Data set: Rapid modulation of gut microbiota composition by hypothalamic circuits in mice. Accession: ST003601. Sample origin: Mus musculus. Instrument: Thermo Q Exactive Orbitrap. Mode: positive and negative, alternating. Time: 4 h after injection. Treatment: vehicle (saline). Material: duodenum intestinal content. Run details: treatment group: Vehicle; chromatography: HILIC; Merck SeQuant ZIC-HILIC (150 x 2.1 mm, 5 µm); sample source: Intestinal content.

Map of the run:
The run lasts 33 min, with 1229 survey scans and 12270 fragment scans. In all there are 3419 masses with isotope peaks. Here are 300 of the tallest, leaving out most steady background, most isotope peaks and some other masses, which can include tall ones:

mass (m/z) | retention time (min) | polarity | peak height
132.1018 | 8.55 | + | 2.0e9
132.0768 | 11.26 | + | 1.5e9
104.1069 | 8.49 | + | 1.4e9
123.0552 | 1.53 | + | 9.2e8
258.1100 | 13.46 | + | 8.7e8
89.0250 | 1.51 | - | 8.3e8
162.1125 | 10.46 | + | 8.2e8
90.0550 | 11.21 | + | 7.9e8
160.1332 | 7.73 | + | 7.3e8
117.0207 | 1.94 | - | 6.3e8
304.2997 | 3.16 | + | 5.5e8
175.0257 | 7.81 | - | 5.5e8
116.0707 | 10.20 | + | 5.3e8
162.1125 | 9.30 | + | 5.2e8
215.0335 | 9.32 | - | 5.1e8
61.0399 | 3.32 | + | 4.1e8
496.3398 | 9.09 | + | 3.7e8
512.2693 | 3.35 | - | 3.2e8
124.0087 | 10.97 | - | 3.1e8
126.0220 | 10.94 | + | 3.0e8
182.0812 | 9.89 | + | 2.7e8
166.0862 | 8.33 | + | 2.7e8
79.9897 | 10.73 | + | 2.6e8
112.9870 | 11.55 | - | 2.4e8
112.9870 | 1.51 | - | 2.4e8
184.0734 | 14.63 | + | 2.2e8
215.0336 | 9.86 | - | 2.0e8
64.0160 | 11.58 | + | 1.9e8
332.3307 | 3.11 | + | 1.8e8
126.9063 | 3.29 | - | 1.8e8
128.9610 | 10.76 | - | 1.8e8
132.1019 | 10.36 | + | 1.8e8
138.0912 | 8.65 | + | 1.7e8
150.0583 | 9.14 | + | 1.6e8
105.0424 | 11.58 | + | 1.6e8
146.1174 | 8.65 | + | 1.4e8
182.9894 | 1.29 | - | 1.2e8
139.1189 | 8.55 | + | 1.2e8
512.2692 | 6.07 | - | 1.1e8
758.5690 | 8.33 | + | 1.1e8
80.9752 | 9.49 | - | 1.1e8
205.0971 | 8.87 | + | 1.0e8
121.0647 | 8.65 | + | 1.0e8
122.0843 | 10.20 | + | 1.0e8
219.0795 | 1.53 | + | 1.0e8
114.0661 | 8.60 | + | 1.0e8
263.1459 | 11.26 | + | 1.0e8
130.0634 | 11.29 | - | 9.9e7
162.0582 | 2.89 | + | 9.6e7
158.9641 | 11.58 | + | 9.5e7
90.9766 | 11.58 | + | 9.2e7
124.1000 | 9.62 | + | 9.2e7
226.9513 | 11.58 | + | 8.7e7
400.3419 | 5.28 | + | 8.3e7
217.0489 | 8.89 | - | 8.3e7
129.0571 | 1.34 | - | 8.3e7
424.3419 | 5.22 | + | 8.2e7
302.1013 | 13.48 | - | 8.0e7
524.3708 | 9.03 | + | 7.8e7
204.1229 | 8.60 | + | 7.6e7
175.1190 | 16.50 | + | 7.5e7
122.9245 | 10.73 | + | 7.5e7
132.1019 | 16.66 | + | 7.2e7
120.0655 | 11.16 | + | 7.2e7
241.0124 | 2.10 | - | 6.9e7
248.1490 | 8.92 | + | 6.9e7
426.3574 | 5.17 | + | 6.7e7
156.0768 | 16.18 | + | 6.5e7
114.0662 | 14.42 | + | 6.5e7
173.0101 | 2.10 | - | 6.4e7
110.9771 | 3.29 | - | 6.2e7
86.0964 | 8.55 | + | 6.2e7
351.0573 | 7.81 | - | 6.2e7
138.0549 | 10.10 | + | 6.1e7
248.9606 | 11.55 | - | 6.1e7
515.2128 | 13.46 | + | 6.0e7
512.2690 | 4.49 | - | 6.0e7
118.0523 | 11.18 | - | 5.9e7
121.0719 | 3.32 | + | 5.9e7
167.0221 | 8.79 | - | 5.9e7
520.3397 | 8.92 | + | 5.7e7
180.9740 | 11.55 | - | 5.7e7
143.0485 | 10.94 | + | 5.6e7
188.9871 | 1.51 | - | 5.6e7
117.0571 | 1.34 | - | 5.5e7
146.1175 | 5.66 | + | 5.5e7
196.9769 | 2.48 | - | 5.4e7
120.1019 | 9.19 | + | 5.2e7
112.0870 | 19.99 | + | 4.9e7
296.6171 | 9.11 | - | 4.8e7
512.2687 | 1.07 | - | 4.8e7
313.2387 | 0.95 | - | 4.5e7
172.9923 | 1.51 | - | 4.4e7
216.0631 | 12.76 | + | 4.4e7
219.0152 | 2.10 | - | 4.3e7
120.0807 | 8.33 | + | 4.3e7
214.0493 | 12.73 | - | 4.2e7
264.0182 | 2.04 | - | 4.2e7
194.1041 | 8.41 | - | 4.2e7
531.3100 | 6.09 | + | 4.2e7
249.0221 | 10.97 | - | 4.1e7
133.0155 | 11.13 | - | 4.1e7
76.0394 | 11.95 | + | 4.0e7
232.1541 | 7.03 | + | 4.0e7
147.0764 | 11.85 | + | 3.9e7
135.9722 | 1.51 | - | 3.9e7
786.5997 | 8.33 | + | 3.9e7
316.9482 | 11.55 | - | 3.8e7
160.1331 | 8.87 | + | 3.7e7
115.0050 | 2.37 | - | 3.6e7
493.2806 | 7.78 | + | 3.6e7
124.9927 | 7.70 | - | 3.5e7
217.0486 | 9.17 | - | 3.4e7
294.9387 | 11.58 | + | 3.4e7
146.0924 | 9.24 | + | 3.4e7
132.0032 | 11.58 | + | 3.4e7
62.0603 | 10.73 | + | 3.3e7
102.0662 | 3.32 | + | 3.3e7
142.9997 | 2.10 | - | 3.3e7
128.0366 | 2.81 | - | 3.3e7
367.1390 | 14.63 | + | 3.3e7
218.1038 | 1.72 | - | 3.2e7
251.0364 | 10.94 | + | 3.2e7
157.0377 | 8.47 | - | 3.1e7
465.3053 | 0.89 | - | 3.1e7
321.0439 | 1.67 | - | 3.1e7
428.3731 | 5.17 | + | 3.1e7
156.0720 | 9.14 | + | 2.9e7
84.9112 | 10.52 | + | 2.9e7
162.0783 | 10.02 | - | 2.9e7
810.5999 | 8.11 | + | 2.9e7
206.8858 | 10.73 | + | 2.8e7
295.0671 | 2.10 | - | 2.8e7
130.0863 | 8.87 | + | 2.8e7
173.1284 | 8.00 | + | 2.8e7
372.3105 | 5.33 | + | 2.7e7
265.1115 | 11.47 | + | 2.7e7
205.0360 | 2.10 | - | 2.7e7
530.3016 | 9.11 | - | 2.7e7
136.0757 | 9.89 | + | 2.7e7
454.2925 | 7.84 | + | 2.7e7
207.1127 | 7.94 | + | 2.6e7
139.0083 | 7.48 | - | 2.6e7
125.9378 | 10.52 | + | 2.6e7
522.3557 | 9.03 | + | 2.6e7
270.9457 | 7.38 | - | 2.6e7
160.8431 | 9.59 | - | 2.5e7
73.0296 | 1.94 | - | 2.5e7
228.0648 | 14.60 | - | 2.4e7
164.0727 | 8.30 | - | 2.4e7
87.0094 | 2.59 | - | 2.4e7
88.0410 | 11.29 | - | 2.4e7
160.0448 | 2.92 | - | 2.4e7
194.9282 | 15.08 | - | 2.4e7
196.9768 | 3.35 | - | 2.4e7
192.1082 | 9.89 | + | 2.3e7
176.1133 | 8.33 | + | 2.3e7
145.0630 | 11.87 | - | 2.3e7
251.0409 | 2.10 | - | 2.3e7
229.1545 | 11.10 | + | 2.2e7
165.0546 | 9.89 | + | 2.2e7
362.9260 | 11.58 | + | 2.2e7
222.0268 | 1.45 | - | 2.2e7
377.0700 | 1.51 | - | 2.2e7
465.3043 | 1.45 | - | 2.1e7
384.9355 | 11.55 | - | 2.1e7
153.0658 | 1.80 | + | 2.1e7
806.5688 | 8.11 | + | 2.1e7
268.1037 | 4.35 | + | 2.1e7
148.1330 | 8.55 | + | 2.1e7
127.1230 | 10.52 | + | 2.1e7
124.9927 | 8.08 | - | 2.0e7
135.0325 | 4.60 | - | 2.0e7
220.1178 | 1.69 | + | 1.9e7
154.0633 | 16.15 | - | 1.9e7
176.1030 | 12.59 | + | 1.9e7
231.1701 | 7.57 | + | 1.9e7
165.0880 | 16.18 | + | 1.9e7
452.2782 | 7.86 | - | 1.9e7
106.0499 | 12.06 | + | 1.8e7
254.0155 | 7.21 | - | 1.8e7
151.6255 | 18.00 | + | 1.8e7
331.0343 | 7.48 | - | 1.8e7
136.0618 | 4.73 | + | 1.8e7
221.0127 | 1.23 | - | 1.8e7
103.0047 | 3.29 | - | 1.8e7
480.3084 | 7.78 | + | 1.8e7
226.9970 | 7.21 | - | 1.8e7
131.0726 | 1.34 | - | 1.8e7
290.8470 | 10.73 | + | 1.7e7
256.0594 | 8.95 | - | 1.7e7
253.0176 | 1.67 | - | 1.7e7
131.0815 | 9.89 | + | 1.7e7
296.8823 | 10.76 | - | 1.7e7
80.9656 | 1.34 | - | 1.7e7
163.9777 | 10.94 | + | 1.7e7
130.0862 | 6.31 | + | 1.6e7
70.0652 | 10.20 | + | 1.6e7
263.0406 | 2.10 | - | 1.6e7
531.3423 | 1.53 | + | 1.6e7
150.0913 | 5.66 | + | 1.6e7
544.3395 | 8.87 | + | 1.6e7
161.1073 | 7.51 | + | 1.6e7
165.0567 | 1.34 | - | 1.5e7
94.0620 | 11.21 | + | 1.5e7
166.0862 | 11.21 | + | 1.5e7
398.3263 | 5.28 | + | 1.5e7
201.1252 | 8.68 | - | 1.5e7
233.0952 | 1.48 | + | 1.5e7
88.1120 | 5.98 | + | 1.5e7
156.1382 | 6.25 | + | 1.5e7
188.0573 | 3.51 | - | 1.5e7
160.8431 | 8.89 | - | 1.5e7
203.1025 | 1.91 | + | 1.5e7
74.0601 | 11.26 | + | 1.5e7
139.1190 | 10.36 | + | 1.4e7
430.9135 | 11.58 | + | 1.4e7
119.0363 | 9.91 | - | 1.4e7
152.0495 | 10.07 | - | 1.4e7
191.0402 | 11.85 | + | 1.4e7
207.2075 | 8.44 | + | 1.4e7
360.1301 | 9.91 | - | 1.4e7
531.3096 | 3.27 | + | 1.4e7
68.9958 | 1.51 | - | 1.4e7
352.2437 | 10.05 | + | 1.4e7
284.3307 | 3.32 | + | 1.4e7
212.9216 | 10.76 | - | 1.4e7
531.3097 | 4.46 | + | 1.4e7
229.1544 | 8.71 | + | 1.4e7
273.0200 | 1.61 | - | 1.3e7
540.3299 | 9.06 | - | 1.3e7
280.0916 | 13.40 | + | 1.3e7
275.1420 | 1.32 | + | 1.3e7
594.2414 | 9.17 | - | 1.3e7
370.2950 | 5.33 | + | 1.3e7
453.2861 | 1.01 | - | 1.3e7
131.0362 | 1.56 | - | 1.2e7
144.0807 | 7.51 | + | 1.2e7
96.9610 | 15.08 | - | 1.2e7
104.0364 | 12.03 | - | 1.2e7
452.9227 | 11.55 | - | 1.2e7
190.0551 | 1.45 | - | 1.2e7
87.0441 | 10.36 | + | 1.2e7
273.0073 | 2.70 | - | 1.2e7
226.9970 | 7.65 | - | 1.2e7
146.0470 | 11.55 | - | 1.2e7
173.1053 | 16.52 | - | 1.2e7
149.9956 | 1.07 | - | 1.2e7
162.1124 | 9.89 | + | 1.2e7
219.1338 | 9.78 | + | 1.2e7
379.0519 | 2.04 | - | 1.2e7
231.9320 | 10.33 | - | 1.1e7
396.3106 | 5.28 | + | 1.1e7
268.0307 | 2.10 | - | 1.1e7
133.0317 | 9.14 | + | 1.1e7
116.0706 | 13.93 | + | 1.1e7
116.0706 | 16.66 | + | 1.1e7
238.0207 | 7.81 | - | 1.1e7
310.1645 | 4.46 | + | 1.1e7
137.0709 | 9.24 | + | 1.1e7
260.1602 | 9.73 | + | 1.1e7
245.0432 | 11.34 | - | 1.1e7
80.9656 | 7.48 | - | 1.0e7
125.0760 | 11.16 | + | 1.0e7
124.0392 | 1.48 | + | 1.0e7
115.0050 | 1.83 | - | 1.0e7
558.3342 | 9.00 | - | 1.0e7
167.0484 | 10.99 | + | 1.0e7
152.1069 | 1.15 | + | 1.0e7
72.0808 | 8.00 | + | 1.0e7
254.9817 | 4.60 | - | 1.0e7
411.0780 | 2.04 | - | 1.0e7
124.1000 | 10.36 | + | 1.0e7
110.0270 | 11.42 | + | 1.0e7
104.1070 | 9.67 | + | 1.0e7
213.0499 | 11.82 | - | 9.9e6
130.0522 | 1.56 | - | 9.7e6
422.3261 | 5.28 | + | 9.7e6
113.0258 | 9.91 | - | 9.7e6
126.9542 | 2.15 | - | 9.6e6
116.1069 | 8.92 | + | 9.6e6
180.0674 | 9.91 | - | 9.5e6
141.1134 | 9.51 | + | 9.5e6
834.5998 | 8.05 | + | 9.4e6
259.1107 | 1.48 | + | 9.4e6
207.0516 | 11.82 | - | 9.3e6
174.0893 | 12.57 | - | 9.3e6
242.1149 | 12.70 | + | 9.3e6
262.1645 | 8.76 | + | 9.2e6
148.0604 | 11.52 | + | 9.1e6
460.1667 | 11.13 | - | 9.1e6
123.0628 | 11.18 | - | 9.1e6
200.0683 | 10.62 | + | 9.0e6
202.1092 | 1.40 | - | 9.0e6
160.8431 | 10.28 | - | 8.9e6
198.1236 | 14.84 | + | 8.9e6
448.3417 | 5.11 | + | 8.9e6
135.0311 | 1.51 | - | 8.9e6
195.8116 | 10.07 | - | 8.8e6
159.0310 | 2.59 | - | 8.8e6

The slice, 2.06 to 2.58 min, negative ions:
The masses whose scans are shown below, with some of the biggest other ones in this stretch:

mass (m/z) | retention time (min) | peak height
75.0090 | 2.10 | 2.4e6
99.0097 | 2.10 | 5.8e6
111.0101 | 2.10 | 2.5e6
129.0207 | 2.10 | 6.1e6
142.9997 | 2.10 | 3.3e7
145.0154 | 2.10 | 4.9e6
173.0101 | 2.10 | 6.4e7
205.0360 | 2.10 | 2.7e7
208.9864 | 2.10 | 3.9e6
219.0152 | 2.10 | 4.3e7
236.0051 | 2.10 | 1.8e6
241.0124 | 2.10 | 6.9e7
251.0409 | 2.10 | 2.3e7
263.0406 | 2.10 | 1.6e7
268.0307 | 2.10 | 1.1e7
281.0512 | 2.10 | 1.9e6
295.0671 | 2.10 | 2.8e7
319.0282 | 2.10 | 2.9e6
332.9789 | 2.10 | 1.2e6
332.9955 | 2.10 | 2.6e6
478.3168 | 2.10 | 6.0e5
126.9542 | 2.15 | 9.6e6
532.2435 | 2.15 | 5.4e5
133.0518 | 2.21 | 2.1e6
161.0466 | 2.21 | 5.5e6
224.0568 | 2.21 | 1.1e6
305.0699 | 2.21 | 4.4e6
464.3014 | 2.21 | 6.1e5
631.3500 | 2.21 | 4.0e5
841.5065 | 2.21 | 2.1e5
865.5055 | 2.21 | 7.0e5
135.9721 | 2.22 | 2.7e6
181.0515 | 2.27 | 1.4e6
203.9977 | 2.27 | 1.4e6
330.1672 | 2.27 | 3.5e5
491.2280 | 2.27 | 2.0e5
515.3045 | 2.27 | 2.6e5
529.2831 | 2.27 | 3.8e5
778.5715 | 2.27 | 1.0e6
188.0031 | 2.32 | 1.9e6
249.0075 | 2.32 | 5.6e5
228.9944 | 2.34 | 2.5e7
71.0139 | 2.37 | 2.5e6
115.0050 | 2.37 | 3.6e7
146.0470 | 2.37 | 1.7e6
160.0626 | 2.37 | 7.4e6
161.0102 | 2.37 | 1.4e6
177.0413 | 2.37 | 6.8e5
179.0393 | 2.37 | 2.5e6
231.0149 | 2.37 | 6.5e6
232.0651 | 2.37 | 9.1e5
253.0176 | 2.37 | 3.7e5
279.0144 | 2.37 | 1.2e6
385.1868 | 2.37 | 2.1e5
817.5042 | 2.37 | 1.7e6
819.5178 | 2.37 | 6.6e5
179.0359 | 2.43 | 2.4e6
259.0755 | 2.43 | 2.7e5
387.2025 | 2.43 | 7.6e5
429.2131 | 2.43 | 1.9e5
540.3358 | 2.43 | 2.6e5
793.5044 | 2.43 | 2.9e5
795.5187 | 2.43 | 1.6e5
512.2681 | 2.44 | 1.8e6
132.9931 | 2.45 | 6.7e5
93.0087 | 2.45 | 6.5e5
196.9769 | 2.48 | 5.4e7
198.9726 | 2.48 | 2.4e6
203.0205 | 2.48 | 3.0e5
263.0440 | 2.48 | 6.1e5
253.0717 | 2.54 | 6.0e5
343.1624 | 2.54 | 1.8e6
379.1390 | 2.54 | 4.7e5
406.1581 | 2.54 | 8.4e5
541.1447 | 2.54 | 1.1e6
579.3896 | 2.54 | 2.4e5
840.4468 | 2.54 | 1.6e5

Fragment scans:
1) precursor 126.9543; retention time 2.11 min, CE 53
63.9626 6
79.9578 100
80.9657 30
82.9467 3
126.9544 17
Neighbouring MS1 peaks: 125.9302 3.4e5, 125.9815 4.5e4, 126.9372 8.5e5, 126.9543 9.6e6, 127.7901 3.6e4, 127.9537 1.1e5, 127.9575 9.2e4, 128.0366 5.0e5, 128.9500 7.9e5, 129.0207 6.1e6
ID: Reads as inorganic or metal-containing ion.

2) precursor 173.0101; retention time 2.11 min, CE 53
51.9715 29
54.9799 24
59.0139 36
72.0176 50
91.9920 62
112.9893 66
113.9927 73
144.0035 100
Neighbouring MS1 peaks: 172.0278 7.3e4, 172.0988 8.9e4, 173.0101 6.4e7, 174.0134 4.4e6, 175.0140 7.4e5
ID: Mass differences fit C2H4O2 to 112.9893. By mass alone: 59.0139 C2H3O2-.

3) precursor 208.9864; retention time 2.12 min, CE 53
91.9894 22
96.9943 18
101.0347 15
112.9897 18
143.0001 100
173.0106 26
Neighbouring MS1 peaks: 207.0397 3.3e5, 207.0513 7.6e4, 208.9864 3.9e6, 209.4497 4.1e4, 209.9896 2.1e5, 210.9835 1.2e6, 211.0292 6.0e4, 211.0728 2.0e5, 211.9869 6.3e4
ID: Ion formula probably C6H6ClO6-. This ion alone may not settle the call.

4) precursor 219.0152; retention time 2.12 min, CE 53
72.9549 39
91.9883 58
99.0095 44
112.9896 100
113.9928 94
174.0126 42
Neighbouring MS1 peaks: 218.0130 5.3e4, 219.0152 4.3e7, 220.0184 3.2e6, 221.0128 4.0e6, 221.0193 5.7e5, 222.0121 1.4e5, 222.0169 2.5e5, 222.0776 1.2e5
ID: Elutes with scan 3, and the two masses fit one molecule, C6H6O6, as [M+Cl]- there and [M+HCOO]- here. So this ion is probably C7H7O8-.

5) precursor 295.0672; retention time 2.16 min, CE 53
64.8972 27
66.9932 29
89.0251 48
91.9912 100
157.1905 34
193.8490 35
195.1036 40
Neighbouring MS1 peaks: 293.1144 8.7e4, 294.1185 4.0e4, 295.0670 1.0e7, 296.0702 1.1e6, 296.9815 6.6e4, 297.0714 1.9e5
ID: Ion formula probably C10H15O10-. This scan alone may not settle the call. Much of the strong signal is not assigned to this ion.

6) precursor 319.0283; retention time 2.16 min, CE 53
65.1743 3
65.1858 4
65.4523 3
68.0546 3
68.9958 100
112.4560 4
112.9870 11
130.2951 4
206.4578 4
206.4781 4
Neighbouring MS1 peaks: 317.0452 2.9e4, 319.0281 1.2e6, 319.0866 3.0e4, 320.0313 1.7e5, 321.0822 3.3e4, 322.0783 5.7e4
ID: Ion formula probably C9H10F3O9-. This ion alone may not settle the call.
Peak formulas, by exact mass:
68.9958: CF3-

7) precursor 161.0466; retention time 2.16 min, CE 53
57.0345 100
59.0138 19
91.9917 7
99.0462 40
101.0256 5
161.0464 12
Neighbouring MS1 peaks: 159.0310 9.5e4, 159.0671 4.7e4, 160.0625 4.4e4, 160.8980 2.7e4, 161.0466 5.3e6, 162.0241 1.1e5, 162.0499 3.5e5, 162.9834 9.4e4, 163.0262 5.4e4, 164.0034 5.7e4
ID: By mass alone: 59.0138 C2H3O2-, 57.0345 C3H5O-.

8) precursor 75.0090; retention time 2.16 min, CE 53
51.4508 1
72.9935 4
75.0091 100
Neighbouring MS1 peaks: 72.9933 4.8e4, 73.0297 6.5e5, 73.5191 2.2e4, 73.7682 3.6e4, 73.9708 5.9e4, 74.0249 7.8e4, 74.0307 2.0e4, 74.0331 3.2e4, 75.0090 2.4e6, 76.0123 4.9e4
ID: Composition C2H3O3-; not identified further. This scan alone may not settle the call.

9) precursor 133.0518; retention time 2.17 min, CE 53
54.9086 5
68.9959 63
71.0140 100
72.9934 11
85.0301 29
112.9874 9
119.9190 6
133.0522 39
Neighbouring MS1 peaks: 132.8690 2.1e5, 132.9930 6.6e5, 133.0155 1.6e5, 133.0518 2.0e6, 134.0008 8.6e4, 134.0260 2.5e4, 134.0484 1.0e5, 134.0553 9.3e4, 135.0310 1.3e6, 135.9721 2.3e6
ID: By mass alone: 72.9934 C2HO3-, 71.0140 C3H3O2-.

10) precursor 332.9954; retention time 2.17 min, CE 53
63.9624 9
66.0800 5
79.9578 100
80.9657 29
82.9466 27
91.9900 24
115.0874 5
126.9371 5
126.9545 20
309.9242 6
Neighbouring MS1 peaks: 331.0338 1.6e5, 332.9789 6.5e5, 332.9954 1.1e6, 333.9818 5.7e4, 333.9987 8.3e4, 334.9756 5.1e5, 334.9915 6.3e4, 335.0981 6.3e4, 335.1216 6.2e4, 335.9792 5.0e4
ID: Reads as inorganic or metal-containing ion.

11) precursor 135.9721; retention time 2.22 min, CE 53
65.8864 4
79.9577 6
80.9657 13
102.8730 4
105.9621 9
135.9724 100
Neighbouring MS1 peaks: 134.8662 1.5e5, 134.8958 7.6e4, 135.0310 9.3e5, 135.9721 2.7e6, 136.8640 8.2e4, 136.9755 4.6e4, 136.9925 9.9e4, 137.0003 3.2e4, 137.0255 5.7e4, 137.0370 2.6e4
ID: Reads as inorganic or metal-containing ion.

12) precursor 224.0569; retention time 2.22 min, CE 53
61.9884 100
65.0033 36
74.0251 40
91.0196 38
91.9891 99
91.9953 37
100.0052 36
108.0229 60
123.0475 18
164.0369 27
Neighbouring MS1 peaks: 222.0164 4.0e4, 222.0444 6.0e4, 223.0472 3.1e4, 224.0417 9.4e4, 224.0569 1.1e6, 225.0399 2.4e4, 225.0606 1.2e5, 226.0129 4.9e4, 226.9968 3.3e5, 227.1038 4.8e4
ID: Mass differences fit C2H4O2 to 164.0369. By mass alone: 74.0251 C2H4NO2-. Commonly read as 74.0251 (glycinate), though other structures fit.

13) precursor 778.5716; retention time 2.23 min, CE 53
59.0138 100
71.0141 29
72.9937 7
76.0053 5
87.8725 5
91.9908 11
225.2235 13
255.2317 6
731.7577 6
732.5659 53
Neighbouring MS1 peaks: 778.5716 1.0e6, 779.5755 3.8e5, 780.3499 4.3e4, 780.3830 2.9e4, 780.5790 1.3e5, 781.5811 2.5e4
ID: Ion formula probably C41H80NO12-.
Peak formulas, by exact mass:
732.5659: C40H78NO10- (CH2O2 lost)
225.2235: C15H29O-
72.9937: C2HO3-
71.0141: C3H3O2-
59.0138: C2H3O2-

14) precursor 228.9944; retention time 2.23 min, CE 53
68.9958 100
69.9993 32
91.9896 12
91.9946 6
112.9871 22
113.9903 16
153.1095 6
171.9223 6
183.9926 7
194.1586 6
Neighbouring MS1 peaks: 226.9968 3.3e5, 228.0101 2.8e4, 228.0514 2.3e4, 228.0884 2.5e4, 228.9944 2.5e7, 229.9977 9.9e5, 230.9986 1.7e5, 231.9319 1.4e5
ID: Composition C4H3F6O4-; not identified further. Likely class: Organooxygen compounds. This scan alone may not settle the call.
Peak formulas, by exact mass:
68.9958: CF3-

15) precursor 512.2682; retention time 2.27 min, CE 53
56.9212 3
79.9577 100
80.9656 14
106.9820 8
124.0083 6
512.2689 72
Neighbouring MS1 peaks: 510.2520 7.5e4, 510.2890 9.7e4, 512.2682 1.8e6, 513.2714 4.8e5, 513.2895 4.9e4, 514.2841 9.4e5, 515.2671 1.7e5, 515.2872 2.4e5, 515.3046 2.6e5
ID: Likely formula C26H43NO7S ([M-H]-, ion C26H42NO7S-). Likely class: Steroids and steroid derivatives.
Candidates for C26H43NO7S [M-H]-, with the chance of each:
0.09 CC(C=CC(=O)NCCS(=O)(=O)O)C1CCC2C3C(O)C(O)C4CC(O)CCC4(C)C3CCC12C
0.04 CC(CCC(=O)NCCS(=O)(=O)O)C1CCC2C3C(O)C=C4CC(O)CCC4(C)C3CC(O)C12C (in silico)
0.87 other
Peak formulas, by exact mass:
512.2689: C26H42NO7S- precursor
124.0083: C2H6NO3S-
80.9656: HO3S-

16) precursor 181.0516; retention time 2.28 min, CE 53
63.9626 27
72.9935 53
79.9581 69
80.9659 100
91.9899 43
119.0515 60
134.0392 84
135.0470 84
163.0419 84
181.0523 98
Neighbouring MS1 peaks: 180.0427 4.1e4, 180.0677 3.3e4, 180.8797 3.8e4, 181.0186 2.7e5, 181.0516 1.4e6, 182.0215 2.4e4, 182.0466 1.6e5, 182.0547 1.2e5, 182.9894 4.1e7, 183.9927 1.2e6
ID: Mass differences fit H2O to 163.0419, CH2O2 to 135.0470. By mass alone: 72.9935 C2HO3-.

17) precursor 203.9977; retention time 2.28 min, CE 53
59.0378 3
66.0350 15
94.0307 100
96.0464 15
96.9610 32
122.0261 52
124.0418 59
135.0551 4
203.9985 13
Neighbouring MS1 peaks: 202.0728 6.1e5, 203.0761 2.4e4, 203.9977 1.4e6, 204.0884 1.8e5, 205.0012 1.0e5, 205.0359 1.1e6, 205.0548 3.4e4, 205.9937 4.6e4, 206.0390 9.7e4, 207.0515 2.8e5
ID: Mass differences fit SO3 to 124.0418. By mass alone: 66.0350 C4H4N-.

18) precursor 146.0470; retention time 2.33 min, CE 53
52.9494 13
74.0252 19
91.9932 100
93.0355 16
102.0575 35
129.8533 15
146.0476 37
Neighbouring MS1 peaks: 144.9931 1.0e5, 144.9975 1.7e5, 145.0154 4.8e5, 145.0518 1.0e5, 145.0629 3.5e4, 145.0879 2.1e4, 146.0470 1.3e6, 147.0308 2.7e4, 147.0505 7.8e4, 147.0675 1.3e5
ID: Mass differences fit CO2 to 102.0575. By mass alone: 74.0252 C2H4NO2-. Commonly read as 74.0252 (glycinate), though other structures fit.

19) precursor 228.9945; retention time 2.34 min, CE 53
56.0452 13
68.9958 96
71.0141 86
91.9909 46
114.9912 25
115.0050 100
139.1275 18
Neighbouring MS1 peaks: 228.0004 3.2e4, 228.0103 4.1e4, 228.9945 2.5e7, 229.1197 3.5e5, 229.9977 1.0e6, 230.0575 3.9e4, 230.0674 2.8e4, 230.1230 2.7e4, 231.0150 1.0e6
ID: Composition C4H3F6O4-; not identified further. Likely class: Organooxygen compounds. This scan alone may not settle the call.
Peak formulas, by exact mass:
71.0141: C3H3O2-
68.9958: CF3-

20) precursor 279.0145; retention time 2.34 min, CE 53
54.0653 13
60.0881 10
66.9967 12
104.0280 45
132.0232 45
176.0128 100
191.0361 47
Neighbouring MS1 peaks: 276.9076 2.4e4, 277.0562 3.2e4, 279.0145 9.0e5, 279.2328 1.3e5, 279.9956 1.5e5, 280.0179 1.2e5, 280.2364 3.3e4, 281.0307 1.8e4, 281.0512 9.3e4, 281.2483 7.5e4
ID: Ion formula probably C12H7O8-.

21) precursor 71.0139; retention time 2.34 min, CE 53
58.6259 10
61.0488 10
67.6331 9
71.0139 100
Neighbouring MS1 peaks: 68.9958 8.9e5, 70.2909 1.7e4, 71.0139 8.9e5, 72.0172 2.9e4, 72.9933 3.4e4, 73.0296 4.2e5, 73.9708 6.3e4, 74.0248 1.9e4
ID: Composition C3H3O2-; not identified further. Possibly formed in the source.

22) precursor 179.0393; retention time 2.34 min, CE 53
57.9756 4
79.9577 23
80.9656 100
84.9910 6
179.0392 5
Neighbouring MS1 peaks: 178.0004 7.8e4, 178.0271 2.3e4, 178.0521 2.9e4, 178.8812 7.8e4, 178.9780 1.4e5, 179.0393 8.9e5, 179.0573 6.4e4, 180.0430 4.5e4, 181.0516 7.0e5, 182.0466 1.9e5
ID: Reads as inorganic or metal-containing ion.

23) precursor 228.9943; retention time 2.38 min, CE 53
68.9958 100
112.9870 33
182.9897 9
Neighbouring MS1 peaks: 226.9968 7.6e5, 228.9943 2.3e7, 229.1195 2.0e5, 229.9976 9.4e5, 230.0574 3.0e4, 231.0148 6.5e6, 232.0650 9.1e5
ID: Ion formula probably C4H3F6O4-.
Peak formulas, by exact mass:
182.9897: C3HF6O2- (CH2O2 lost)
68.9958: CF3-

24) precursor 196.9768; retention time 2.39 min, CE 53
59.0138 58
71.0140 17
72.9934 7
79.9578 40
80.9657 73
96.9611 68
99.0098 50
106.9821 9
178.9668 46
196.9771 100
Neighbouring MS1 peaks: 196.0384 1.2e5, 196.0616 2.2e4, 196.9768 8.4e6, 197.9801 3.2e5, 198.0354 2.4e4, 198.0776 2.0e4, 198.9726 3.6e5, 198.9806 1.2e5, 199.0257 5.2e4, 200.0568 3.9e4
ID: Mass differences fit H2O to 178.9668. By mass alone: 72.9934 C2HO3-, 71.0140 C3H3O2-, 59.0138 C2H3O2-.

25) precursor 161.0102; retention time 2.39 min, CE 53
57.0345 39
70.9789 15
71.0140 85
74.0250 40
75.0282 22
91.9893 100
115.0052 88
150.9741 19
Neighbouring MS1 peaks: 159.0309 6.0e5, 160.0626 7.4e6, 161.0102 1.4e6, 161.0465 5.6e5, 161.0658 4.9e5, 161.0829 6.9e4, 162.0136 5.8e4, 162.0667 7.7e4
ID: Mass differences fit CH2O2 to 115.0052. By mass alone: 71.0140 C3H3O2-, 57.0345 C3H5O-.

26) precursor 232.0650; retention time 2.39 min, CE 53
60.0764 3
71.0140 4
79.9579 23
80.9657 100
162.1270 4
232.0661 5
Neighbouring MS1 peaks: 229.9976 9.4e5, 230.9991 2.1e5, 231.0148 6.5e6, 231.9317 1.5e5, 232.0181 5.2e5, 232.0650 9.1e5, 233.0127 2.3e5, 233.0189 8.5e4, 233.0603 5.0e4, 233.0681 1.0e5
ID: Formula C9H15NO4S ([M-H]-), rings plus double bonds: 3. No structure assigned.
Peak formulas, by exact mass:
232.0661: C9H14NO4S- precursor
80.9657: HO3S-

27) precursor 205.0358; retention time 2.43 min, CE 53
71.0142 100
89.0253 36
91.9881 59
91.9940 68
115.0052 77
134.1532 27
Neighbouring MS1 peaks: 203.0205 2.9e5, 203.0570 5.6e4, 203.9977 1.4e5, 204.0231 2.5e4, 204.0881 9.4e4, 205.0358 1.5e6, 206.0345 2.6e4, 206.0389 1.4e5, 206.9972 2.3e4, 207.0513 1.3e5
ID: Ion formula probably C7H9O7-. Much of the strong signal is not assigned to this ion.

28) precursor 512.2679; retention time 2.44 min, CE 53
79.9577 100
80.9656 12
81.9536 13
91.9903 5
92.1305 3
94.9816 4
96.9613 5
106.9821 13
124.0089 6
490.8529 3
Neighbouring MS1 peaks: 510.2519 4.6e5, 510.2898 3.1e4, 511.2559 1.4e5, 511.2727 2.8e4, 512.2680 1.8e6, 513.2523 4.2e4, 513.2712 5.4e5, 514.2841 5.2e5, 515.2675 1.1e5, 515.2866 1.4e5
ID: Likely formula C26H43NO7S ([M-H]-, ion C26H42NO7S-). Likely class: Steroids and steroid derivatives.
Candidates for C26H43NO7S [M-H]-, with the chance of each:
0.09 CC(C=CC(=O)NCCS(=O)(=O)O)C1CCC2C3C(O)C(O)C4CC(O)CCC4(C)C3CCC12C
0.04 CC(CCC(=O)NCCS(=O)(=O)O)C1CCC2C3C(O)C=C4CC(O)CCC4(C)C3CC(O)C12C (in silico)
0.87 other
Peak formulas, by exact mass:
80.9656: HO3S-

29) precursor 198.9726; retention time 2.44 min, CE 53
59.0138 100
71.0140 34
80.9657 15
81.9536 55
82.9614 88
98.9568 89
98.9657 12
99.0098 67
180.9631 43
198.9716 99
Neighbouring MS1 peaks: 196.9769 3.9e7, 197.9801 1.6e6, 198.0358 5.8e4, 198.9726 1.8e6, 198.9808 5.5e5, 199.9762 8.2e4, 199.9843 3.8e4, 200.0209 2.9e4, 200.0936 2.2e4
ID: Mass differences fit H2O to 180.9631.

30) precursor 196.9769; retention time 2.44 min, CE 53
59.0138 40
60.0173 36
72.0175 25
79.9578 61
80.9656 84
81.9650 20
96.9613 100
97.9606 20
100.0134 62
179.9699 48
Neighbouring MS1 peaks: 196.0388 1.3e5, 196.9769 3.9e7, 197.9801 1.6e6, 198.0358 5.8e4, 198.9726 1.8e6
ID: By mass alone: 59.0138 C2H3O2-.

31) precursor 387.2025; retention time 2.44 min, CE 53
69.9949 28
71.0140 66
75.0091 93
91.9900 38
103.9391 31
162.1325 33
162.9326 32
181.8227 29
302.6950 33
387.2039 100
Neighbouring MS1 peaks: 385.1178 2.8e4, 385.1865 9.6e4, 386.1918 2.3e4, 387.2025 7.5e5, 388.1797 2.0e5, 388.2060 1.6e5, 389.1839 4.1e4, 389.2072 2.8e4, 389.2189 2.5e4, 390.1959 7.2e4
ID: Composition C19H31O8-; not identified further. This scan alone may not settle the call.

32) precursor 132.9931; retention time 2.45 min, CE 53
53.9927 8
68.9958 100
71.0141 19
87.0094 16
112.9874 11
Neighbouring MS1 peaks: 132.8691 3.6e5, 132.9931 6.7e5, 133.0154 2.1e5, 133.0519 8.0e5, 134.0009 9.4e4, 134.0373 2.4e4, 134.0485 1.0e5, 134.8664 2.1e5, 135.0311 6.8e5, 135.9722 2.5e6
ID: By mass alone: 71.0141 C3H3O2-. The spectrum may be mixed.

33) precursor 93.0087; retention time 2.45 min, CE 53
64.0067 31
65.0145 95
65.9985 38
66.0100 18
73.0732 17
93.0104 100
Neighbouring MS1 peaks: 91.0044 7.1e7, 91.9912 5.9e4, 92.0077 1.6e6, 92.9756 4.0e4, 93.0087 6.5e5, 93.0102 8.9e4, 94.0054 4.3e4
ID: Mass differences fit HCN to 65.9985, CO to 65.0145.

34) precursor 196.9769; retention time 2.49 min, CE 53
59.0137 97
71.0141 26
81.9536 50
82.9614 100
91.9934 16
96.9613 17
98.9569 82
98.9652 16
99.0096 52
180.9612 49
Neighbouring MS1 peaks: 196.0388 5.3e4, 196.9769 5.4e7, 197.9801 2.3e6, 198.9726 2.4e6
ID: By mass alone: 71.0141 C3H3O2-, 59.0137 C2H3O2-.

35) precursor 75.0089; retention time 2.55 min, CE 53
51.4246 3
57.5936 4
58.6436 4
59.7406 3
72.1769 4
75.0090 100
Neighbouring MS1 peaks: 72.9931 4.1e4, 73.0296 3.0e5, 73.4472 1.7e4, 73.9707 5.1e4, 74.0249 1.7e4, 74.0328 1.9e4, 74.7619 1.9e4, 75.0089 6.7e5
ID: Composition C2H3O3-; not identified further. This scan alone may not settle the call.

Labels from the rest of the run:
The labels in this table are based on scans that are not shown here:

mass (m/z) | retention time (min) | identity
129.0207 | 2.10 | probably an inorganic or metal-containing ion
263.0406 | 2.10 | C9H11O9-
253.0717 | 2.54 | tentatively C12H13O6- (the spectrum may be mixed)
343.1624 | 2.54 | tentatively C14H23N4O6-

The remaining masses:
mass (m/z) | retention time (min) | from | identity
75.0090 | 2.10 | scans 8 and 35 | probably C2H3O3-
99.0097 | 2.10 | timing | probably an in-source fragment of the molecule that gives 219.0152 (C6H6O6)
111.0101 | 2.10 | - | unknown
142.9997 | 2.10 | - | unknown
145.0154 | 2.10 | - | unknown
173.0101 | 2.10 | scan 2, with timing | probably [M-H]- of the molecule that gives 219.0152 (C6H6O6)
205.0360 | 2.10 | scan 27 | tentatively C7H9O7- (the spectrum may be mixed), which with 251.0409, 241.0124, 268.0307 and 319.0282 fits [M-H]- of C7H10O7
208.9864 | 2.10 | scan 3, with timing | probably [M+Cl]- of the molecule that gives 219.0152 (C6H6O6)
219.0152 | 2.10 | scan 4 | probably C7H7O8- (the spectrum may be mixed), which with 173.0101, 208.9864, 236.0051 and 99.0097 fits [M+HCOO]- of C6H6O6
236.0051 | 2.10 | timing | probably [M+NO3]- of the molecule that gives 219.0152 (C6H6O6)
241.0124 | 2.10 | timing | probably [M+Cl]- of the molecule that gives 205.0360 (tentatively C7H10O7)
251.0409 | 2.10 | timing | probably [M+HCOO]- of the molecule that gives 205.0360 (tentatively C7H10O7)
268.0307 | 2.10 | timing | probably [M+NO3]- of the molecule that gives 205.0360 (tentatively C7H10O7)
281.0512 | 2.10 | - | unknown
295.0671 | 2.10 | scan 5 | tentatively C10H15O10- (the spectrum may be mixed)
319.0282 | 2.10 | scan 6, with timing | probably [M+CF3COO]- of the molecule that gives 205.0360 (tentatively C7H10O7)
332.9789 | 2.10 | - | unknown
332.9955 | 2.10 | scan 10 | probably an inorganic or metal-containing ion
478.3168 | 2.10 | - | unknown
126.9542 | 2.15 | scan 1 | probably an inorganic or metal-containing ion
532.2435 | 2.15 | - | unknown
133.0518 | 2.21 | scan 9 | unknown
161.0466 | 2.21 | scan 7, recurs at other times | unknown (perhaps background, or a peak's tail)
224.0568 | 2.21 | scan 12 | unknown
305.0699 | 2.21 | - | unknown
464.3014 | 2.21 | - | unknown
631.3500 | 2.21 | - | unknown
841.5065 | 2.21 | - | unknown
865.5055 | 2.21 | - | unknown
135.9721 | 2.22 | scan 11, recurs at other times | probably an inorganic or metal-containing ion (perhaps background, or a peak's tail)
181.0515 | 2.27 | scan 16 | unknown
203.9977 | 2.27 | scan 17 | unknown
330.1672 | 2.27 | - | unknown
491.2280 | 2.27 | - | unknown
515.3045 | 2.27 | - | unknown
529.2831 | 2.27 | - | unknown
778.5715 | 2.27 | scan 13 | tentatively C41H80NO12-
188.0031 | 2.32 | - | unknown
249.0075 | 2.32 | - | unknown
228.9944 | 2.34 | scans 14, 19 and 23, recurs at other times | probably C4H3F6O4- (perhaps background, or a peak's tail)
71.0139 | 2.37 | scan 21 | probably C3H3O2-
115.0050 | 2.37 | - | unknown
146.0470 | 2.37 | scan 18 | unknown
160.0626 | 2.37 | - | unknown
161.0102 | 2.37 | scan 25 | unknown
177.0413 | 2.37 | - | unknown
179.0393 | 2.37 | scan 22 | probably an inorganic or metal-containing ion
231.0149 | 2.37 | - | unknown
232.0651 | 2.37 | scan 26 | probably C9H15NO4S [M-H]-
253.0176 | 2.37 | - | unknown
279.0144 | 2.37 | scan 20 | tentatively C12H7O8-
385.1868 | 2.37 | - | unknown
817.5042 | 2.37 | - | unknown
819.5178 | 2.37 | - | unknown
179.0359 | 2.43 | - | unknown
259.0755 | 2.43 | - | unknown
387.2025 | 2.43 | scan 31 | probably C19H31O8-
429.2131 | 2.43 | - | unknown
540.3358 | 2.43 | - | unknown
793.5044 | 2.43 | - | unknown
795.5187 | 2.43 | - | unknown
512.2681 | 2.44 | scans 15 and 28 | probably C26H43NO7S [M-H]-
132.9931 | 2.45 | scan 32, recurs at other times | unknown (perhaps background, or a peak's tail)
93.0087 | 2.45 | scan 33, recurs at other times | unknown (perhaps background, or a peak's tail)
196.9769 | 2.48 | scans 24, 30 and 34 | unknown
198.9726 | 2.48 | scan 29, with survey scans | probably an isotope peak of 196.9769
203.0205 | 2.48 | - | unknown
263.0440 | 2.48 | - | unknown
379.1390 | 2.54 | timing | probably [M+Cl]- of the molecule that gives 343.1624 (tentatively C14H24N4O6)
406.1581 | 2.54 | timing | probably [M+NO3]- of the molecule that gives 343.1624 (tentatively C14H24N4O6)
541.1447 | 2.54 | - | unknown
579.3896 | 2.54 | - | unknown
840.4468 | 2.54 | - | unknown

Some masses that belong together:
- At 2.10 min, 5 masses probably come from one molecule, C6H6O6: 219.0152 [M+HCOO]-, 173.0101 [M-H]-, 208.9864 [M+Cl]-, 236.0051 [M+NO3]- and 99.0097 fragment.
- At 2.10 min, 5 masses probably come from one molecule, C7H10O7: 205.0360 [M-H]-, 251.0409 [M+HCOO]-, 241.0124 [M+Cl]-, 268.0307 [M+NO3]- and 319.0282 [M+CF3COO]-.
- At 2.54 min, 3 masses probably come from one molecule, C14H24N4O6: 343.1624 [M-H]-, 379.1390 [M+Cl]- and 406.1581 [M+NO3]-.